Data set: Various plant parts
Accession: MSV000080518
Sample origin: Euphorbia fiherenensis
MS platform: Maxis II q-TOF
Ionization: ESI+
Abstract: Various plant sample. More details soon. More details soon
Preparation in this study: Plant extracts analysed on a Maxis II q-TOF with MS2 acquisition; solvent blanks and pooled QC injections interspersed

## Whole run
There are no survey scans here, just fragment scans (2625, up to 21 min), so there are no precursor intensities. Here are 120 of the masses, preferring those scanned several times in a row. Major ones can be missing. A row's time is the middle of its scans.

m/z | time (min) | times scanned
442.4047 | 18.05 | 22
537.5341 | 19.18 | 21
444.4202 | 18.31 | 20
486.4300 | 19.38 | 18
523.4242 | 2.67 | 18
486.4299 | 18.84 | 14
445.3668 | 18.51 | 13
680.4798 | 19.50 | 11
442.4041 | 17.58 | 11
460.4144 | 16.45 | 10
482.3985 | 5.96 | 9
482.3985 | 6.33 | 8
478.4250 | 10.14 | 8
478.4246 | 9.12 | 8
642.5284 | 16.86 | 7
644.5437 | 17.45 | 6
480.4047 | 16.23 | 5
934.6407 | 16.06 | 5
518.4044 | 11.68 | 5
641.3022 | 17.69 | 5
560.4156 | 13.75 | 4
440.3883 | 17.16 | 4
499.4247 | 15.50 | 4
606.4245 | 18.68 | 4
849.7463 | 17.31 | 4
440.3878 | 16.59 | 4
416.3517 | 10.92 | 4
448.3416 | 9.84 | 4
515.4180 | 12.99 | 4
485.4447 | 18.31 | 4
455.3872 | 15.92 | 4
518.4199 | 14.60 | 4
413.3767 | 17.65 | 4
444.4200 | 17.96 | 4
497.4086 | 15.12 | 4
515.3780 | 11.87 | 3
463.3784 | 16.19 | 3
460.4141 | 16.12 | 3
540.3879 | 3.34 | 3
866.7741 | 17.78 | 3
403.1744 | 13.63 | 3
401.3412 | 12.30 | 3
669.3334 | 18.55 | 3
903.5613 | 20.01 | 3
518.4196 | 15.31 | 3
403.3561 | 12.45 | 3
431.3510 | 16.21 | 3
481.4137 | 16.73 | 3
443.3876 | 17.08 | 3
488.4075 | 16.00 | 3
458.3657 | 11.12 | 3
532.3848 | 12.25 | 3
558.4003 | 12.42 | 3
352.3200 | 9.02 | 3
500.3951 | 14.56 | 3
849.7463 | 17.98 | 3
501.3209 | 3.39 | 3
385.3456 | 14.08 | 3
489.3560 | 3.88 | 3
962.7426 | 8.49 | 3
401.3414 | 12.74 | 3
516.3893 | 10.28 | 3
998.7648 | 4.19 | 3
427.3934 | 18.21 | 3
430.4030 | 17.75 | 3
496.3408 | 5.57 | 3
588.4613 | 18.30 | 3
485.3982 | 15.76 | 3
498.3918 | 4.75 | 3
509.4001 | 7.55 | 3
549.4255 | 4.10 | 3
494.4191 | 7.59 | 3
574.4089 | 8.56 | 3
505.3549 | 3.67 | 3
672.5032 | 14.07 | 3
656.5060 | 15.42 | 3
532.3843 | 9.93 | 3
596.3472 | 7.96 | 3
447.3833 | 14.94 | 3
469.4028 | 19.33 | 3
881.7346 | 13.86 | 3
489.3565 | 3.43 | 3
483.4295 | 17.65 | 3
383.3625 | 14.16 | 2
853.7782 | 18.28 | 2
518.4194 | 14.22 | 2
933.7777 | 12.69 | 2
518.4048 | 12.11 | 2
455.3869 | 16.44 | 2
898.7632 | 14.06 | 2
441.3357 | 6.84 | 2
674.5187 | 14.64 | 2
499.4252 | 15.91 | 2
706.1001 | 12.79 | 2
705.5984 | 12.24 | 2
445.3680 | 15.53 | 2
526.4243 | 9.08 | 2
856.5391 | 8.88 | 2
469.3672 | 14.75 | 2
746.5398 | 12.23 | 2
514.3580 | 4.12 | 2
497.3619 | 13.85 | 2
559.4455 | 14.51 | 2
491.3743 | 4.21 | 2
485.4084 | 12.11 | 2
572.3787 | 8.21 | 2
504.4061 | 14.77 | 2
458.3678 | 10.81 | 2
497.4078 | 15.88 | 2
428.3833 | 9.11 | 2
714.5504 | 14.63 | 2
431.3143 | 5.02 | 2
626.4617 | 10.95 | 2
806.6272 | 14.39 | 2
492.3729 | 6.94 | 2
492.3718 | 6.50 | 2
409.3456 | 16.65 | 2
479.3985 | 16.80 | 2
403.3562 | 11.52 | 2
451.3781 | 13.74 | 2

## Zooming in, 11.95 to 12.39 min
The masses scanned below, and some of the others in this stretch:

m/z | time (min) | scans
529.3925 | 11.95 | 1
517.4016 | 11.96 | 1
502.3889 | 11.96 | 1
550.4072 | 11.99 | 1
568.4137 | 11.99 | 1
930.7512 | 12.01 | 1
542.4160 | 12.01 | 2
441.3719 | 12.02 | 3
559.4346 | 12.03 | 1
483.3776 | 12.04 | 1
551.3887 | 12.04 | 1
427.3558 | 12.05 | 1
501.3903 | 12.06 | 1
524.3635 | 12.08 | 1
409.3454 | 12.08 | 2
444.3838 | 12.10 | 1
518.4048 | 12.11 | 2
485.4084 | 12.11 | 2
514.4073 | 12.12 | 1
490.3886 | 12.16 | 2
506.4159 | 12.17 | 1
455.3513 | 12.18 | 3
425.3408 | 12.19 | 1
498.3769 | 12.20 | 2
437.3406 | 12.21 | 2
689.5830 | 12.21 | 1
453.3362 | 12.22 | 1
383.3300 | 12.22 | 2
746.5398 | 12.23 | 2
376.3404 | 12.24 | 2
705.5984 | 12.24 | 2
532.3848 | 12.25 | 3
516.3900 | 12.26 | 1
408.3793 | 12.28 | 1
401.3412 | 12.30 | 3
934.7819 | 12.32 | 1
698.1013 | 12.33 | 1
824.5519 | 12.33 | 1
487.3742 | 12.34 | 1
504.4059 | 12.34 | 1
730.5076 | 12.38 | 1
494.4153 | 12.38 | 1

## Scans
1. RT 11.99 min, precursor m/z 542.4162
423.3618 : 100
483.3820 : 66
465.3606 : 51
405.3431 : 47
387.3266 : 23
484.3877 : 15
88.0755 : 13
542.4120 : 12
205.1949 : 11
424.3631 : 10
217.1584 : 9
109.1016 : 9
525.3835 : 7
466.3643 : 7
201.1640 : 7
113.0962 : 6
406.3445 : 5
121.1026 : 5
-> Tentative composition C34H56NO4+. This scan alone may not settle the call.
Peak formulas, by exact mass:
  88.0755 = C4H10NO+
  109.1016 = C8H13+
  113.0962 = C7H13O+
  201.1640 = C15H21+
  205.1949 = C15H25+
  217.1584 = C15H21O+
  387.3266 = C26H43O2+
  423.3618 = C30H47O+
  483.3820 = C32H51O3+ loss of C2H5NO

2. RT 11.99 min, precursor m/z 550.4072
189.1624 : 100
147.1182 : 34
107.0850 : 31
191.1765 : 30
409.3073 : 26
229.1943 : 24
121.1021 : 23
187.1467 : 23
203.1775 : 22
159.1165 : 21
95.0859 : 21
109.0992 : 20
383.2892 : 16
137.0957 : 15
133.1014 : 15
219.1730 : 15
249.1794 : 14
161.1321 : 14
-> Tentatively alisol A 24-acetate, CC(=O)OC(C(O)CC(C)C1=C2CC(O)C3C4(C)CCC(=O)C(C)(C)C4CCC3(C)C2(C)CC1)C(C)(C)O or a related isomer (C32H52O6, [M+NH4]+).
Possible structures for C32H52O6 [M+NH4]+ (probability):
  alisol A 24-acetate, CC(=O)OC(C(O)CC(C)C1=C2CC(O)C3C4(C)CCC(=O)C(C)(C)C4CCC3(C)C2(C)CC1)C(C)(C)O, p=16%
  Alisol A 23-acetate, CC(=O)OC(CC(C)C1=C2CC(O)C3C4(C)CCC(=O)C(C)(C)C4CCC3(C)C2(C)CC1)C(O)C(C)(C)O, p=5%
  other, p=79%
Peak formulas, by exact mass:
  95.0859 = C7H11+
  107.0850 = C8H11+
  109.0992 = C8H13+
  133.1014 = C10H13+
  137.0957 = C9H13O+
  147.1182 = C11H15+
  159.1165 = C12H15+
  187.1467 = C14H19+
  219.1730 = C15H23O+
  229.1943 = C17H25+

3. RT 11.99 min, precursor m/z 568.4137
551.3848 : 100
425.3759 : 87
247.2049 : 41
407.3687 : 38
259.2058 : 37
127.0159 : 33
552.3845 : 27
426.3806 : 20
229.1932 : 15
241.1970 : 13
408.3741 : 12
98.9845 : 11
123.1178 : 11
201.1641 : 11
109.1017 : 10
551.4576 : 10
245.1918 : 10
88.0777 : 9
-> Tentative composition C32H58NO7+. Another ion of the same compound would help confirm this.
Peak formulas, by exact mass:
  109.1017 = C8H13+
  201.1641 = C15H21+
  229.1932 = C17H25+
  241.1970 = C18H25+
  245.1918 = C17H25O+
  247.2049 = C17H27O+
  259.2058 = C18H27O+
  407.3687 = C30H47+
  425.3759 = C30H49O+
  552.3845 = C31H54NO7+ loss of CH4

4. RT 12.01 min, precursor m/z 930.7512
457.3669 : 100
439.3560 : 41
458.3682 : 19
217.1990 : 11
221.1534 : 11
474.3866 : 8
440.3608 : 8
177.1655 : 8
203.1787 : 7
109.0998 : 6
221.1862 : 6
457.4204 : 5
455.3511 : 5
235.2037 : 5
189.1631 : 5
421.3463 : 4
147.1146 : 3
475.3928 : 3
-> Tentative composition C60H100NO6+. Another ion of the same compound would help confirm this.
Peak formulas, by exact mass:
  109.0998 = C8H13+
  221.1534 = C14H21O2+
  235.2037 = C16H27O+
  439.3560 = C30H47O2+
  455.3511 = C30H47O3+
  457.3669 = C30H49O3+
  457.4204 = C28H57O4+

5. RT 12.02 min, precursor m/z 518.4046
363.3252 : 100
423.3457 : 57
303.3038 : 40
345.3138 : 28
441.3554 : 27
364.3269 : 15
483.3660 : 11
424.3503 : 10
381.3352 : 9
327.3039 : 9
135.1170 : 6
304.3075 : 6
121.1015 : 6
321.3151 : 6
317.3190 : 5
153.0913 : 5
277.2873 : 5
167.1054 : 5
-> The ion is C28H56NO7+. This scan alone may not settle the call. Some main peaks are unassigned, so the spectrum may be mixed.

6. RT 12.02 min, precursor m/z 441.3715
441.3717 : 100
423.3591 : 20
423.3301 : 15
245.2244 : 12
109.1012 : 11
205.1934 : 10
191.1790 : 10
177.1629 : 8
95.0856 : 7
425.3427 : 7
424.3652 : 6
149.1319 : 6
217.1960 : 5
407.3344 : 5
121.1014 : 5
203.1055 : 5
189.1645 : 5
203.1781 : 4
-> The ion is C30H49O2+. Class: Prenol lipids.
Peak formulas, by exact mass:
  95.0856 = C7H11+
  109.1012 = C8H13+
  203.1055 = C13H15O2+
  205.1934 = C15H25+
  217.1960 = C16H25+
  245.2244 = C18H29+
  407.3344 = C29H43O+
  423.3591 = C30H47O+ loss of H2O
  425.3427 = C29H45O2+ loss of CH4
  441.3717 = C30H49O2+ precursor

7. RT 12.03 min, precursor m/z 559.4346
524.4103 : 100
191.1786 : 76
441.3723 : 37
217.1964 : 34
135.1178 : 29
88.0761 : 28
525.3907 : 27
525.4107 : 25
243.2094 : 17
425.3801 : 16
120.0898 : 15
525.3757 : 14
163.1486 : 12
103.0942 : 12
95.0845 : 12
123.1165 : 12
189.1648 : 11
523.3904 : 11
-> Tentative composition C35H59O5+.
Peak formulas, by exact mass:
  95.0845 = C7H11+
  217.1964 = C16H25+
  243.2094 = C18H27+
  425.3801 = C30H49O+
  441.3723 = C30H49O2+
  525.3907 = C34H53O4+

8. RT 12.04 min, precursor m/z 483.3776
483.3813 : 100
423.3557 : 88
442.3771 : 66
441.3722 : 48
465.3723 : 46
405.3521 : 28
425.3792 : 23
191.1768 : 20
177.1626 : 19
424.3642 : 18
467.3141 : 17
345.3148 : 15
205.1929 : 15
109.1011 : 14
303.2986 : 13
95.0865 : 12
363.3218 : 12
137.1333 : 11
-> Tentative composition C32H51O3+. This scan alone may not settle the call.
Peak formulas, by exact mass:
  95.0865 = C7H11+
  109.1011 = C8H13+
  137.1333 = C10H17+
  205.1929 = C15H25+
  345.3148 = C24H41O+
  363.3218 = C24H43O2+
  405.3521 = C30H45+ loss of C2H6O3
  425.3792 = C30H49O+ loss of C2H2O2
  441.3722 = C30H49O2+ loss of C2H2O
  465.3723 = C32H49O2+ loss of H2O
  483.3813 = C32H51O3+ precursor

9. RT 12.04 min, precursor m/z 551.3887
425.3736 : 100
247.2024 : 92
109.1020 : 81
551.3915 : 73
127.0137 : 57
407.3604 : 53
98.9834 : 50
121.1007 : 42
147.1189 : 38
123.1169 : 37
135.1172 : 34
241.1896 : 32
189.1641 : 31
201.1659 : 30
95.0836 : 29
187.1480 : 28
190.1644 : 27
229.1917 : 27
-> By mass alone: 109.1020 C8H13+. No confident formula. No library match.

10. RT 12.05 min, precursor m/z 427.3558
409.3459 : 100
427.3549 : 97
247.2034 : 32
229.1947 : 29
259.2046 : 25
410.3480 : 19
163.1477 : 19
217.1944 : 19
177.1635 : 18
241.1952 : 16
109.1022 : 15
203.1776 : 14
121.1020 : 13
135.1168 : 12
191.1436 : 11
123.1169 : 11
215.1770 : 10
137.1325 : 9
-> The ion is C29H47O2+.
Peak formulas, by exact mass:
  109.1022 = C8H13+
  137.1325 = C10H17+
  191.1436 = C13H19O+
  215.1770 = C16H23+
  217.1944 = C16H25+
  229.1947 = C17H25+
  241.1952 = C18H25+
  247.2034 = C17H27O+
  259.2046 = C18H27O+
  409.3459 = C29H45O+ loss of H2O
  427.3549 = C29H47O2+ precursor

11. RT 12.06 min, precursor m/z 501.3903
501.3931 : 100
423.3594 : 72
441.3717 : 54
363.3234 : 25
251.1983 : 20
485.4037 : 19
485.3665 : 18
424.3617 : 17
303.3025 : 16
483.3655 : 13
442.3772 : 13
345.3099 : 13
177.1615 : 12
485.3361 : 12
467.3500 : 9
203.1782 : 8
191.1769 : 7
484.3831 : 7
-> Mass differences fit C2H4O2 to 441.3717. Candidate ion formulas, none certain: C27H53N2O6+, score 0.13. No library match.

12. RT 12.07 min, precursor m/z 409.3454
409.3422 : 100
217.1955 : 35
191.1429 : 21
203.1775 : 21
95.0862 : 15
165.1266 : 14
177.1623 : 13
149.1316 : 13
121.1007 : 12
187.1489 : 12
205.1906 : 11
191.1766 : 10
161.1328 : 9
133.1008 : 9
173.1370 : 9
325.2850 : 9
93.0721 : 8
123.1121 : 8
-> The ion is C29H45O+. This scan alone may not settle the call.
Peak formulas, by exact mass:
  95.0862 = C7H11+
  133.1008 = C10H13+
  165.1266 = C11H17O+
  187.1489 = C14H19+
  191.1429 = C13H19O+
  217.1955 = C16H25+
  325.2850 = C24H37+ loss of C5H8O
  409.3422 = C29H45O+ precursor

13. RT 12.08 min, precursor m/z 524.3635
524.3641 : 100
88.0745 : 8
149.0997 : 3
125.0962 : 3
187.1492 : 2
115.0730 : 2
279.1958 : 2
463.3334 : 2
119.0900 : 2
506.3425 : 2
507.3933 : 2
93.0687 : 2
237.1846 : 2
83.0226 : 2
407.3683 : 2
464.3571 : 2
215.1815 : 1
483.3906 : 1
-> By mass alone: 88.0745 C4H10NO+, 83.0226 C3H3N2O+. No confident formula. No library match.

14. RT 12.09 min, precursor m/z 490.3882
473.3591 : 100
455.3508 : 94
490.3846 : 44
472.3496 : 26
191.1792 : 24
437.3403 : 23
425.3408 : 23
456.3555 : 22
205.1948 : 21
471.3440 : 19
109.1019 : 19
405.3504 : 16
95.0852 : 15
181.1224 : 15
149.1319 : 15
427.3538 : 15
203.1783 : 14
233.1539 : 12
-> Tentative composition C30H52NO4+.
Peak formulas, by exact mass:
  95.0852 = C7H11+
  109.1019 = C8H13+
  181.1224 = C11H17O2+
  205.1948 = C15H25+
  233.1539 = C15H21O2+
  425.3408 = C29H45O2+
  427.3538 = C29H47O2+ loss of CH5NO2
  437.3403 = C30H45O2+ loss of 2 H2O + NH3
  455.3508 = C30H47O3+ loss of H2O + NH3
  473.3591 = C30H49O4+ loss of NH3
  490.3846 = C30H52NO4+ precursor

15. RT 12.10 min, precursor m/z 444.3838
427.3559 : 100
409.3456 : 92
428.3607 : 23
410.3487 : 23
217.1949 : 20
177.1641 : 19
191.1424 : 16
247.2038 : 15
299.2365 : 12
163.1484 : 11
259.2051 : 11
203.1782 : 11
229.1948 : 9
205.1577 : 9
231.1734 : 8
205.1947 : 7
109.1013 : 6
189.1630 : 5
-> The ion is C29H50NO2+.
Peak formulas, by exact mass:
  109.1013 = C8H13+
  191.1424 = C13H19O+
  205.1577 = C14H21O+
  205.1947 = C15H25+
  217.1949 = C16H25+
  229.1948 = C17H25+
  231.1734 = C16H23O+
  247.2038 = C17H27O+
  259.2051 = C18H27O+
  299.2365 = C21H31O+
  409.3456 = C29H45O+ loss of H2O + NH3
  427.3559 = C29H47O2+ loss of NH3

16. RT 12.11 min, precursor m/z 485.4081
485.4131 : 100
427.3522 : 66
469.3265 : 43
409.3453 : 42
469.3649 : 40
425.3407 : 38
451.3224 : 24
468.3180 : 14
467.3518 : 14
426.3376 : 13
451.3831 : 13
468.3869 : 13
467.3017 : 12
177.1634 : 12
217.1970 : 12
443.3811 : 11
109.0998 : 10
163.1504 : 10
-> Tentative composition C31H53N2O2+. Another ion of the same compound would help confirm this.
Peak formulas, by exact mass:
  109.0998 = C8H13+
  217.1970 = C16H25+
  409.3453 = C29H45O+ loss of C2H8N2O
  425.3407 = C29H45O2+ loss of C2H8N2
  426.3376 = C28H44NO2+ loss of C3H9N
  427.3522 = C29H47O2+ loss of C2H6N2
  468.3869 = C31H50NO2+ loss of NH3
  485.4131 = C31H53N2O2+ precursor

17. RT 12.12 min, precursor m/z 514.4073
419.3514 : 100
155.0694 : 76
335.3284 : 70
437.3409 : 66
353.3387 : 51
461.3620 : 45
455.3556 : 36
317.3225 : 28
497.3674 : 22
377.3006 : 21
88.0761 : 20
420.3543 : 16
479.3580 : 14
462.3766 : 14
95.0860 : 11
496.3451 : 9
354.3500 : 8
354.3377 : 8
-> Tentative composition C29H56NO6+. This scan alone may not settle the call.
Peak formulas, by exact mass:
  95.0860 = C7H11+
  155.0694 = C8H11O3+
  317.3225 = C23H41+
  335.3284 = C23H43O+
  353.3387 = C23H45O2+
  354.3377 = C22H44NO2+
  419.3514 = C27H47O3+
  461.3620 = C29H49O4+ loss of 2 H2O + NH3
  462.3766 = C25H52NO6+ loss of C4H4

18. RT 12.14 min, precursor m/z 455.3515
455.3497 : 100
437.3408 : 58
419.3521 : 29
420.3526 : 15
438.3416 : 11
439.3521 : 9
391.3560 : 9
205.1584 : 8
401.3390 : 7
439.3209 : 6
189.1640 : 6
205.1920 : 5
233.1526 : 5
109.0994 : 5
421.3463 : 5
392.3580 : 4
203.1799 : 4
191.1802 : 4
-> The ion is C30H47O3+. This scan alone may not settle the call.

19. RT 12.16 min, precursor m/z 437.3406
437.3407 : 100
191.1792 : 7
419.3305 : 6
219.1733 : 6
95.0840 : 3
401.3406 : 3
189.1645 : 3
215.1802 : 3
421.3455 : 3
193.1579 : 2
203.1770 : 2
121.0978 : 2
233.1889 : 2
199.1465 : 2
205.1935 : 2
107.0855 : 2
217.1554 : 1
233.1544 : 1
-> Tentative composition C30H45O2+.
Peak formulas, by exact mass:
  95.0840 = C7H11+
  107.0855 = C8H11+
  193.1579 = C13H21O+
  199.1465 = C15H19+
  205.1935 = C15H25+
  215.1802 = C16H23+
  219.1733 = C15H23O+
  233.1544 = C15H21O2+
  233.1889 = C16H25O+
  419.3305 = C30H43O+ loss of H2O
  437.3407 = C30H45O2+ precursor

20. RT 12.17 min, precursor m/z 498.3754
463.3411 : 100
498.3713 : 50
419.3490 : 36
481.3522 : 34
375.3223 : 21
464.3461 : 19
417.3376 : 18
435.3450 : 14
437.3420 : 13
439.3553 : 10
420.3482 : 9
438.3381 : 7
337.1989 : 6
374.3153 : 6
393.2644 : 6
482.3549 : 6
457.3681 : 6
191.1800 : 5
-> Mass differences fit NH3 to 481.3522, H2O + NH3 to 463.3411. No confident formula. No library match.

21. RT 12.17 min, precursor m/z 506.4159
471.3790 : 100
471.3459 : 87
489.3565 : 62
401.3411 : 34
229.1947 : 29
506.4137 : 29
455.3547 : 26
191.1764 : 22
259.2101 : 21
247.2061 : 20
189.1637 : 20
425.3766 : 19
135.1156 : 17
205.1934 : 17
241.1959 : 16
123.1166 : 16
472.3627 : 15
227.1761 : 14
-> Mass differences fit H2O + NH3 to 471.3790. No confident formula. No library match.

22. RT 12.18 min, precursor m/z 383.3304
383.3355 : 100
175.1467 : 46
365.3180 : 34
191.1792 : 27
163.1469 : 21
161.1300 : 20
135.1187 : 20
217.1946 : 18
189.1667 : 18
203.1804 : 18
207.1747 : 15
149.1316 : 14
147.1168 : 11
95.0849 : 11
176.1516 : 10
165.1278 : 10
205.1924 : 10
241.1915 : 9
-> Mass differences fit H2O to 365.3180. Candidate ion formulas, none certain: C27H43O+, score 0.85; C22H43N2O3+, score 0.09. Under C27H43O+: fragments: 365.3180 C27H41+, 217.1946 C16H25+, 207.1747 C14H23O+, 205.1924 C15H25+, 175.1467 C13H19+, 165.1278 C11H17O+, 147.1168 C11H15+, 95.0849 C7H11+. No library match.

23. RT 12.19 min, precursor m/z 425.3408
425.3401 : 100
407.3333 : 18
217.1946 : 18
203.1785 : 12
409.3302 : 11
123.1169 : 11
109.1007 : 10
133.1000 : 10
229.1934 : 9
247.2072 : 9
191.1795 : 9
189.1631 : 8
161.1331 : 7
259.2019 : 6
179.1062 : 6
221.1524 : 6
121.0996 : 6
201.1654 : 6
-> The ion is C29H45O2+. Class: Prenol lipids.
Peak formulas, by exact mass:
  109.1007 = C8H13+
  133.1000 = C10H13+
  179.1062 = C11H15O2+
  201.1654 = C15H21+
  217.1946 = C16H25+
  221.1524 = C14H21O2+
  229.1934 = C17H25+
  247.2072 = C17H27O+
  407.3333 = C29H43O+ loss of H2O
  425.3401 = C29H45O2+ precursor

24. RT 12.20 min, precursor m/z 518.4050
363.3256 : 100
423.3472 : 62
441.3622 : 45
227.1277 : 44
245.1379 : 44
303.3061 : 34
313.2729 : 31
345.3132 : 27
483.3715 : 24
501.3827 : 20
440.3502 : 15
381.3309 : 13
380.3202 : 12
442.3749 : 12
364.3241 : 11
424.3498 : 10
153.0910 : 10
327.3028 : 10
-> The ion is C28H56NO7+. This scan alone may not settle the call.

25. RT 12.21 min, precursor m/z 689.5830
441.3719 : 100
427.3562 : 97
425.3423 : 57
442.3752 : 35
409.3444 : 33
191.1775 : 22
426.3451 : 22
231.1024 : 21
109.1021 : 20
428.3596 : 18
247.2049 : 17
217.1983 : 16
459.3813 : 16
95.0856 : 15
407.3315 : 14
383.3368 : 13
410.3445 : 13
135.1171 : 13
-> By mass alone: 109.1021 C8H13+. No confident formula. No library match.

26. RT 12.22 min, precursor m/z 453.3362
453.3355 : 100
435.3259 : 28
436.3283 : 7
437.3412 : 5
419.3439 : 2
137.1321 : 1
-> Tentative composition C30H45O3+.
Peak formulas, by exact mass:
  435.3259 = C30H43O2+ loss of H2O
  453.3355 = C30H45O3+ precursor

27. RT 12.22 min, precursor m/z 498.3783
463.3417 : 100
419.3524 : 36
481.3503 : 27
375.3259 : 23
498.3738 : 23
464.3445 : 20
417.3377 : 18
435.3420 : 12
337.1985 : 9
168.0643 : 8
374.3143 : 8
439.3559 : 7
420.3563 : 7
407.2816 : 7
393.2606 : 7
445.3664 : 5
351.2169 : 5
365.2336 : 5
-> Mass differences fit NH3 to 481.3503, H2O + NH3 to 463.3417. No confident formula. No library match.

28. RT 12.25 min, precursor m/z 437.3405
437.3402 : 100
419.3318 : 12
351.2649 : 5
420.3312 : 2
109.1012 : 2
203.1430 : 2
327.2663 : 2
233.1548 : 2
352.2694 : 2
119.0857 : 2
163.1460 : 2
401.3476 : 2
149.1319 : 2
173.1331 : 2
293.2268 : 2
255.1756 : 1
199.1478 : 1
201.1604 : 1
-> Tentative composition C30H45O2+.
Peak formulas, by exact mass:
  109.1012 = C8H13+
  119.0857 = C9H11+
  173.1331 = C13H17+
  199.1478 = C15H19+
  203.1430 = C14H19O+
  233.1548 = C15H21O2+
  255.1756 = C18H23O+
  293.2268 = C22H29+
  327.2663 = C23H35O+
  351.2649 = C25H35O+ loss of C5H10O
  419.3318 = C30H43O+ loss of H2O
  437.3402 = C30H45O2+ precursor

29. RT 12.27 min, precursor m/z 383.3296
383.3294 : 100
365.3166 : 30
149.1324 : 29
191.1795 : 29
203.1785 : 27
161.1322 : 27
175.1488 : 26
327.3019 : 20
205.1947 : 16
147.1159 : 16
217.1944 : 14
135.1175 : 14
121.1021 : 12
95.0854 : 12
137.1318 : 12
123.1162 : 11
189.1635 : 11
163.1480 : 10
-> The ion is C27H43O+.
Peak formulas, by exact mass:
  95.0854 = C7H11+
  137.1318 = C10H17+
  147.1159 = C11H15+
  175.1488 = C13H19+
  205.1947 = C15H25+
  217.1944 = C16H25+
  327.3019 = C24H39+ loss of C3H4O
  365.3166 = C27H41+ loss of H2O
  383.3294 = C27H43O+ precursor

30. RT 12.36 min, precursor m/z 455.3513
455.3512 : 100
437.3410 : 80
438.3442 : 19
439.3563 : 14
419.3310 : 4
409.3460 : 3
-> The ion is C30H47O3+.
Peak formulas, by exact mass:
  409.3460 = C29H45O+ loss of CH2O2
  419.3310 = C30H43O+ loss of 2 H2O
  437.3410 = C30H45O2+ loss of H2O
  455.3512 = C30H47O3+ precursor

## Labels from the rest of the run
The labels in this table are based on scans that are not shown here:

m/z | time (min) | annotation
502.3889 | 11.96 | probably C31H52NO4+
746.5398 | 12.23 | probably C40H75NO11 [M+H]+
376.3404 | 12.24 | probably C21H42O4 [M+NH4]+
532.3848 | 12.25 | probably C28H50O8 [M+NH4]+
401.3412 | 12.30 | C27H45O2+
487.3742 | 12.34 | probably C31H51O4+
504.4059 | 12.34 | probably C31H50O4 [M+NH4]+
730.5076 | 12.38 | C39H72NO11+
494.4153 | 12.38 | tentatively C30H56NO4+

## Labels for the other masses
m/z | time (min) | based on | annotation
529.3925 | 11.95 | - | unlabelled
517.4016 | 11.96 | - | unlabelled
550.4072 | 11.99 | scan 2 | tentatively alisol A 24-acetate or an isomer, C32H52O6 [M+NH4]+
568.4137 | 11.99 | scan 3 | tentatively C32H58NO7+
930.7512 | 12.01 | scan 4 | tentatively C60H100NO6+
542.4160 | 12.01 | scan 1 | tentatively C34H56NO4+
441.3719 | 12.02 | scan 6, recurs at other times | C30H49O2+ (perhaps background, or a peak's tail)
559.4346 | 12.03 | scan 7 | tentatively C35H59O5+
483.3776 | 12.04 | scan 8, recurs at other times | tentatively C32H51O3+ (perhaps background, or a peak's tail)
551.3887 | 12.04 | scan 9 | unlabelled
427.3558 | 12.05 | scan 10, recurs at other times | C29H47O2+ (perhaps background, or a peak's tail)
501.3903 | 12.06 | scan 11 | unlabelled
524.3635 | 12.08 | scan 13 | unlabelled
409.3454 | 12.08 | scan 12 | probably C29H45O+
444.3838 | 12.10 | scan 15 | C29H50NO2+
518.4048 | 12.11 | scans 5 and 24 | probably C28H56NO7+ (the spectrum may be mixed)
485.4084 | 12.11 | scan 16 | tentatively C31H53N2O2+
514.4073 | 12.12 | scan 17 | tentatively C29H56NO6+
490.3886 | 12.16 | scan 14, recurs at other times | tentatively C30H52NO4+ (perhaps background, or a peak's tail)
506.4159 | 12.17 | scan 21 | unlabelled
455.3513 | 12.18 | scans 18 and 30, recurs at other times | probably C30H47O3+ (perhaps background, or a peak's tail)
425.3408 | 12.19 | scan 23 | C29H45O2+
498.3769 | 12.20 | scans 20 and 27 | unlabelled
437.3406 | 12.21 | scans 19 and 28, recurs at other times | tentatively C30H45O2+ (perhaps background, or a peak's tail)
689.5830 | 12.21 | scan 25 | unlabelled
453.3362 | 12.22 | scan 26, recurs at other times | tentatively C30H45O3+ (perhaps background, or a peak's tail)
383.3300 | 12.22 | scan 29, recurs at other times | C27H43O+ (perhaps background, or a peak's tail)
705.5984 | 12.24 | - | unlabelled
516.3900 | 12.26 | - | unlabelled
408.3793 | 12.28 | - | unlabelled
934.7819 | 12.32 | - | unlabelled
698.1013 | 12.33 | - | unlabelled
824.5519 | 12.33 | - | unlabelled